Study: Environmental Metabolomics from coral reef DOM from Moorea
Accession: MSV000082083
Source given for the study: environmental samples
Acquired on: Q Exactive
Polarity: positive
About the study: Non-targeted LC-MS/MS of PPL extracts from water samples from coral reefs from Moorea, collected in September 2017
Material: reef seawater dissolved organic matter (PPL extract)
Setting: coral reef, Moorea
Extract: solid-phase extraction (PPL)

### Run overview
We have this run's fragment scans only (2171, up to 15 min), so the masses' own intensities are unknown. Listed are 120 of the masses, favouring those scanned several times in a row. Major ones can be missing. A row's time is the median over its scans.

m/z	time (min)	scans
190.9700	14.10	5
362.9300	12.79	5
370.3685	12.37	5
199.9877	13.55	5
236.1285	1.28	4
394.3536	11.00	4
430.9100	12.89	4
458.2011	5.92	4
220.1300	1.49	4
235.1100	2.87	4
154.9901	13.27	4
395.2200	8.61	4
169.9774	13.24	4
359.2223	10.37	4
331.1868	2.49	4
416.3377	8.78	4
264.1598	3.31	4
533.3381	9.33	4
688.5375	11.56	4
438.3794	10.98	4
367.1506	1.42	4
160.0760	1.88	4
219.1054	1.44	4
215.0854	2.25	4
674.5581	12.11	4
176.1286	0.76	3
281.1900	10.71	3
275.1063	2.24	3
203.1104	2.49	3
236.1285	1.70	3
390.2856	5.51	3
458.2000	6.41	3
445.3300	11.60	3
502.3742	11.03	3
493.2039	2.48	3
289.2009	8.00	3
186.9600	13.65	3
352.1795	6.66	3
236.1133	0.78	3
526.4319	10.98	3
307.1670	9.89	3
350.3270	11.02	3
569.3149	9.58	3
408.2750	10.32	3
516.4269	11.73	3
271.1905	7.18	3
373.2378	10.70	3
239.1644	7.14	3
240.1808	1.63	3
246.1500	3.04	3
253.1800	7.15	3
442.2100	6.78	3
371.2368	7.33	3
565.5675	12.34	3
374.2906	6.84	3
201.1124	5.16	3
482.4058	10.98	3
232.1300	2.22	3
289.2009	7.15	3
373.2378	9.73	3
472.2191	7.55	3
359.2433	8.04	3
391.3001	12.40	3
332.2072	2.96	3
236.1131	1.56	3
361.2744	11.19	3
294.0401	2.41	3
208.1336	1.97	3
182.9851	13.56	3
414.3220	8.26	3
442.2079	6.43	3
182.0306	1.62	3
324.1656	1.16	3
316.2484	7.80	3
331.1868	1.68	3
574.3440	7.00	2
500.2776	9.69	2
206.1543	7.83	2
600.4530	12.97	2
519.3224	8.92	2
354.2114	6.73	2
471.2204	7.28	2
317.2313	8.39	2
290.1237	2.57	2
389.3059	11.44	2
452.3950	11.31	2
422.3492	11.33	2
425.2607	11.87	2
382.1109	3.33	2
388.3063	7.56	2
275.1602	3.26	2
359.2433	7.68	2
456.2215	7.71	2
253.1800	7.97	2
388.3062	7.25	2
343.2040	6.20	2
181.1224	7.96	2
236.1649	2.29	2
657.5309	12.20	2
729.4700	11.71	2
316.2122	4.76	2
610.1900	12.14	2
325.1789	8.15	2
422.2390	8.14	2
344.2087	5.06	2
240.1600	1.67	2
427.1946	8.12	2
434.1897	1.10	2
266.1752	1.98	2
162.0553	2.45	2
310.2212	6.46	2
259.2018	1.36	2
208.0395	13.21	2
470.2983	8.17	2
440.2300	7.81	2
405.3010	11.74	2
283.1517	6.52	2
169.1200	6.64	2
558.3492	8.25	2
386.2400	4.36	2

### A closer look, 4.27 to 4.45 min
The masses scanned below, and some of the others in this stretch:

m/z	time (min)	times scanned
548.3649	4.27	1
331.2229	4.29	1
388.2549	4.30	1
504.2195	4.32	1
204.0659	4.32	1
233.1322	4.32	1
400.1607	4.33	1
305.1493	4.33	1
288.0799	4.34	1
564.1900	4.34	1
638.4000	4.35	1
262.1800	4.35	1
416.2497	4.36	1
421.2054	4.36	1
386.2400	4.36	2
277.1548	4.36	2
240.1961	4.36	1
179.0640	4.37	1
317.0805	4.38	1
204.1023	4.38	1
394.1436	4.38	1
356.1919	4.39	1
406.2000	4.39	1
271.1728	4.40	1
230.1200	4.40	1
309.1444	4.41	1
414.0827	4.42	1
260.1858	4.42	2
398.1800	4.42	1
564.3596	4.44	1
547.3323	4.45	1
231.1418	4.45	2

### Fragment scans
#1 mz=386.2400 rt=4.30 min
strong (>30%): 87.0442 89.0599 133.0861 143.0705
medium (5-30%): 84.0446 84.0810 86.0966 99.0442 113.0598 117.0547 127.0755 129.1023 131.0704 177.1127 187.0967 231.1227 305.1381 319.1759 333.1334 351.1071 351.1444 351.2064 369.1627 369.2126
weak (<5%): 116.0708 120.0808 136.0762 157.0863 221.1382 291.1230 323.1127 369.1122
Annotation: Peaks explained: 143.0705 C7H11O3+, 87.0442 C4H7O2+. Ion formula probably C16H36NO9+.

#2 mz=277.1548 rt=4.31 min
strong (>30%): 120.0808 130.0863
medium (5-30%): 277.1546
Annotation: Peaks explained: 130.0863 C6H12NO2+, 120.0808 C8H10N+. Ion C15H21N2O3+, likely [M+H]+ of C15H20N2O3; structure open.
Ranked candidates for C15H20N2O3 [M+H]+:
COC(=O)C1CCCN1C(=O)C(N)Cc1ccccc1 (in silico) 10%
COC(=O)NC(C(=O)N1CCc2ccccc21)C(C)C 3%
none of these 87%

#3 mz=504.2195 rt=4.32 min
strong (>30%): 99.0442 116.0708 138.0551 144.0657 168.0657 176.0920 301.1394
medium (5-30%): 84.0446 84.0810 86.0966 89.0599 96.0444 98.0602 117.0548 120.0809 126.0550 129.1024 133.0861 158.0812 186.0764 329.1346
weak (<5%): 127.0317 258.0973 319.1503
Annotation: Fragment formulas: 176.0920 C7H14NO4+, 138.0551 C7H8NO2+. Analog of (anNAM)-Ae (CC(=O)NC1C2OCC(O2)C(O)C1OC(C)C(=O)NC(C)C(=O)NC(CCC(=O)O)C(=O)O); mass difference +28.0313, +C2H4. (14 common, 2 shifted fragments) Ion C21H34N3O11+, neutral C21H33N3O11. Treat the relationship as a lead only.

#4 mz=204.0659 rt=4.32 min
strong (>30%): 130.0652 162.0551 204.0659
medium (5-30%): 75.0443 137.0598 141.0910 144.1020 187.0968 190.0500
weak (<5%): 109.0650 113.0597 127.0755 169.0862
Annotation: Assigned product ions: 190.0500 C10H8NO3+, 162.0551 C9H8NO2+, 137.0598 C8H9O2+, 130.0652 C9H8N+. Ion C11H10NO3+, likely [M+H]+ of C11H9NO3; structure open.
Ranked candidates for C11H9NO3 [M+H]+:
Indole-3-pyrubate, O=C(O)C(=O)Cc1c[nH]c2ccccc12 7%
methyl 4-oxo-1H-quinoline-2-carboxylate, COC(=O)c1cc(=O)c2ccccc2[nH]1 4%
none of these 89%

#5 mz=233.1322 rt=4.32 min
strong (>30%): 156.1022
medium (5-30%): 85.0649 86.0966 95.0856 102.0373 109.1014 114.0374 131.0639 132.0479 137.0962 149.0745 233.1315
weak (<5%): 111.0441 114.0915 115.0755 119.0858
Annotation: Ion C10H21N2O2S+, likely [M+H]+ of C10H20N2O2S; structure open. Class: Carboxylic acids and derivatives.
Ranked candidates for C10H20N2O2S [M+H]+:
CC(C)CC(=O)NCCC(=O)NCCS (in silico) 13%
none of these 87%

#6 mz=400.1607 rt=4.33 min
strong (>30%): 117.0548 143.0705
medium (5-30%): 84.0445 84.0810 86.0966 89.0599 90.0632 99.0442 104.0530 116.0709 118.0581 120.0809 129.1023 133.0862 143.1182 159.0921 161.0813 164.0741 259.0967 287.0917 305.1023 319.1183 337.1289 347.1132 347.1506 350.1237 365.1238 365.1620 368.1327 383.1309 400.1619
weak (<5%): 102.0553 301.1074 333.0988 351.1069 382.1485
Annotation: Assigned product ions: 365.1238 C18H21O8+, 143.0705 C7H11O3+, 117.0548 C5H9O3+, 89.0599 C4H9O2+. Composition C18H26NO9+; not identified further.

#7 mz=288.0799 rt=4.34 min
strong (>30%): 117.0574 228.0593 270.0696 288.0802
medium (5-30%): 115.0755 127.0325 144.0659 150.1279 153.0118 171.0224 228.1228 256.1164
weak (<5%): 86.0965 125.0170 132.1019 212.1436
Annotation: Assigned ions: 270.0696 C14H12N3OS+, 228.0593 C12H10N3S+, 171.0224 C6H7N2O2S+, 127.0325 C5H7N2S+. Ion C14H14N3O2S+, likely [M+H]+ of C14H13N3O2S; structure open.

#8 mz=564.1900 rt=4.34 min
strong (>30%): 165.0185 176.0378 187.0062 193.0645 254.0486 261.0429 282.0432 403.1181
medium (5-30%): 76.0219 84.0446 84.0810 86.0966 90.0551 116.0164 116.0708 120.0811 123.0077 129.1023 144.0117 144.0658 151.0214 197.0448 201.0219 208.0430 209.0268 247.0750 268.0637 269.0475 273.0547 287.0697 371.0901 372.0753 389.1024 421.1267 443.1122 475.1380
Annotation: Small ions: 144.0658 C6H10NO3+, 90.0551 C3H8NO2+, 86.0966 C5H12N+, 84.0810 C5H10N+, 84.0446 C4H6NO+. Commonly read as 86.0966 (leucine or isoleucine immonium), 84.0446 (glutamate or glutamine fragment), though other structures fit.

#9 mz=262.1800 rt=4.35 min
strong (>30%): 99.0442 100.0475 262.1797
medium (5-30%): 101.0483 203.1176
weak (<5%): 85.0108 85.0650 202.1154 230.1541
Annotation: Assigned ions: 230.1541 C15H20NO+, 99.0442 C5H7O2+, 85.0650 C5H9O+. Ion formula probably C16H24NO2+.

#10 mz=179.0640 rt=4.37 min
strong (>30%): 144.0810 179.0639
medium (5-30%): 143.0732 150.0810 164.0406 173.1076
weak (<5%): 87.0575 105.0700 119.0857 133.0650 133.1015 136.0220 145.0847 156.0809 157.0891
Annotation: Ion formula probably C9H11N2S+. The call may need more than this one scan.

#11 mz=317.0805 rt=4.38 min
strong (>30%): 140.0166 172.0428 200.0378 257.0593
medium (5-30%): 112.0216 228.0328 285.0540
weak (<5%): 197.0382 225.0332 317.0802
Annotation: Peaks explained: 257.0593 C10H13N2O4S+, 200.0378 C8H10NO3S+, 172.0428 C7H10NO2S+, 140.0166 C6H6NOS+. Ion C12H17N2O6S+, likely [M+H]+ of C12H16N2O6S; structure open. Class: Carboxylic acids and derivatives.
Ranked candidates for C12H16N2O6S [M+H]+:
COC(=O)CNC(=O)C1CSC2(C(=O)OC)CCC(=O)N12 (in silico) 11%
none of these 89%

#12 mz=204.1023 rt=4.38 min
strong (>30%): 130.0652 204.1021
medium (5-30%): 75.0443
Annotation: Assigned product ions: 130.0652 C9H8N+, 75.0443 C3H7O2+. Composition C12H14NO2+; not identified further.

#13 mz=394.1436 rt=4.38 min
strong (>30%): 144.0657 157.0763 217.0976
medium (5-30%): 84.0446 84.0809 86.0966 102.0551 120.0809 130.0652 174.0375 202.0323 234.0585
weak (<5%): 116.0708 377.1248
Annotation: Candidate ion formulas, none certain: C18H24N3O5S+ 0.73. Top candidate: [M+H]+ of C18H23N3O5S. Under C18H24N3O5S+: fragments: 217.0976 C12H13N2O2+, 144.0657 C6H10NO3+.

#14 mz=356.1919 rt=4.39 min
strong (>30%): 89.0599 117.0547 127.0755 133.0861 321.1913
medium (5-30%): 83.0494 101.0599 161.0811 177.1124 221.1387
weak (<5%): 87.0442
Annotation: Fragments: 133.0861 C6H13O3+, 127.0755 C7H11O2+, 117.0547 C5H9O3+, 89.0599 C4H9O2+. Ion C14H30NO9+, likely [M+NH4]+ of C14H26O9; structure open.
Ranked candidates for C14H26O9 [M+NH4]+:
O=C(O)CCOCCOCCOCCOCCOCCC(=O)O 16%
none of these 84%

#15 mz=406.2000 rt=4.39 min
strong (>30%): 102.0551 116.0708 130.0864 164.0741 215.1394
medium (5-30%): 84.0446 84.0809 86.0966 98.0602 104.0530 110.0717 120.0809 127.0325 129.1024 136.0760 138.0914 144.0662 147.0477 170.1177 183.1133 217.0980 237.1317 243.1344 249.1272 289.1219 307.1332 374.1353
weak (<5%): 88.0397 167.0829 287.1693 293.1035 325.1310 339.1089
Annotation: Small ions: 130.0864 C6H12NO2+, 120.0809 C8H10N+, 116.0708 C5H10NO2+, 102.0551 C4H8NO2+, 86.0966 C5H12N+. Commonly read as 120.0809 (phenylalanine immonium), 86.0966 (leucine or isoleucine immonium), though other structures fit.

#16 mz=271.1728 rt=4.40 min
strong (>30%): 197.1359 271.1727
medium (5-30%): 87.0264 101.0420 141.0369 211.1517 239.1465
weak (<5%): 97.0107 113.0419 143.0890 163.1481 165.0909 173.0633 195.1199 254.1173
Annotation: Losses from the precursor: CH4O to 239.1465, C2H4O2 to 211.1517. Candidate ion formulas, none certain: C15H27O2S+ 0.87. Under C15H27O2S+: assigned product ions: 197.1359 C12H21S+, 141.0369 C7H9OS+, 101.0420 C5H9S+, 87.0264 C4H7S+.

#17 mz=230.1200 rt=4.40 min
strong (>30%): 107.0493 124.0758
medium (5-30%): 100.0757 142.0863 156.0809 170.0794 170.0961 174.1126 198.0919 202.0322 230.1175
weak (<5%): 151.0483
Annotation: Small ions: 142.0863 C7H12NO2+, 124.0758 C7H10NO+, 100.0757 C5H10NO+.

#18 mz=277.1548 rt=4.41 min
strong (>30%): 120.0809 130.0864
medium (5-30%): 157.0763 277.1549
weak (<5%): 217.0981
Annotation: Assigned product ions: 217.0981 C12H13N2O2+, 157.0763 C10H9N2+, 130.0864 C6H12NO2+, 120.0809 C8H10N+. Composition C15H21N2O3+; not identified further. Class: Carboxylic acids and derivatives.

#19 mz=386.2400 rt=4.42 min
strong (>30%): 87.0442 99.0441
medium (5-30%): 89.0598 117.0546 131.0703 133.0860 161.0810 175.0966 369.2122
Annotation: Fragment formulas: 99.0441 C5H7O2+, 87.0442 C4H7O2+. Ion C16H36NO9+, likely [M+NH4]+ of C16H32O9; structure open.
Ranked candidates for C16H32O9 [M+NH4]+:
COC(=O)CCOCCOCCOCCOCCOCCOCCO 27%
none of these 73%

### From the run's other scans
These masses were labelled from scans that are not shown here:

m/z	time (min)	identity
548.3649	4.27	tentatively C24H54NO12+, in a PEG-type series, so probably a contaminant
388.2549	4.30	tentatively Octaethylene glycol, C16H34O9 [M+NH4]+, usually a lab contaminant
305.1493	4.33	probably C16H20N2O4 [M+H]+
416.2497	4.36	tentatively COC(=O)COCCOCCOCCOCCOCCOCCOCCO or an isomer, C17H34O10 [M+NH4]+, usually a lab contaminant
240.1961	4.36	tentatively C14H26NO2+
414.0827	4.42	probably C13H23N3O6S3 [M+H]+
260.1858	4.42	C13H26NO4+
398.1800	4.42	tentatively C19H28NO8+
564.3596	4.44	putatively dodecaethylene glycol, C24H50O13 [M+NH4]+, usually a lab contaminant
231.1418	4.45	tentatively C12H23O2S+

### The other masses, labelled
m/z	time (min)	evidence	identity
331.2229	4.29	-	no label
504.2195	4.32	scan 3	C21H34N3O11+
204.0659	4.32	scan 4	probably C11H9NO3 [M+H]+
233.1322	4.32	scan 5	probably C10H20N2O2S [M+H]+
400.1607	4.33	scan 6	C18H26NO9+
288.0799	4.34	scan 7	probably C14H13N3O2S [M+H]+
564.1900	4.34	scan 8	no label
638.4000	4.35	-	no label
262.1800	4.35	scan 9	tentatively C16H24NO2+
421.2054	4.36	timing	probably [M+Na]+ of the molecule that gives 416.2497 (tentatively COC(=O)COCCOCCOCCOCCOCCOCCOCCO or an isomer), usually a lab contaminant
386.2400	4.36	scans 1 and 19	probably C16H32O9 [M+NH4]+, in a PEG-type series, so probably a contaminant
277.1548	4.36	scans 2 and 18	probably C15H20N2O3 [M+H]+
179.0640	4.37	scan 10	tentatively C9H11N2S+
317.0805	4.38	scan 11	probably C12H16N2O6S [M+H]+
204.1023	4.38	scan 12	C12H14NO2+
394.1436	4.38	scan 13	no label
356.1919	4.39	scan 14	probably C14H26O9 [M+NH4]+
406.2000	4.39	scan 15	no label
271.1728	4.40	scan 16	no label
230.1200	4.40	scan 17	no label
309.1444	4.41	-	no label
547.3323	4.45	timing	probably [M+H]+ of the molecule that gives 564.3596 (putatively dodecaethylene glycol), usually a lab contaminant

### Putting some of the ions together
- At 4.36 min, 2 masses probably come from one molecule, tentatively COC(=O)COCCOCCOCCOCCOCCOCCOCCO or an isomer (C17H34O10), usually a lab contaminant: 416.2497 [M+NH4]+ and 421.2054 [M+Na]+.
- At 4.44 min, 2 masses probably come from one molecule, putatively dodecaethylene glycol (C24H50O13), usually a lab contaminant: 564.3596 [M+NH4]+ and 547.3323 [M+H]+.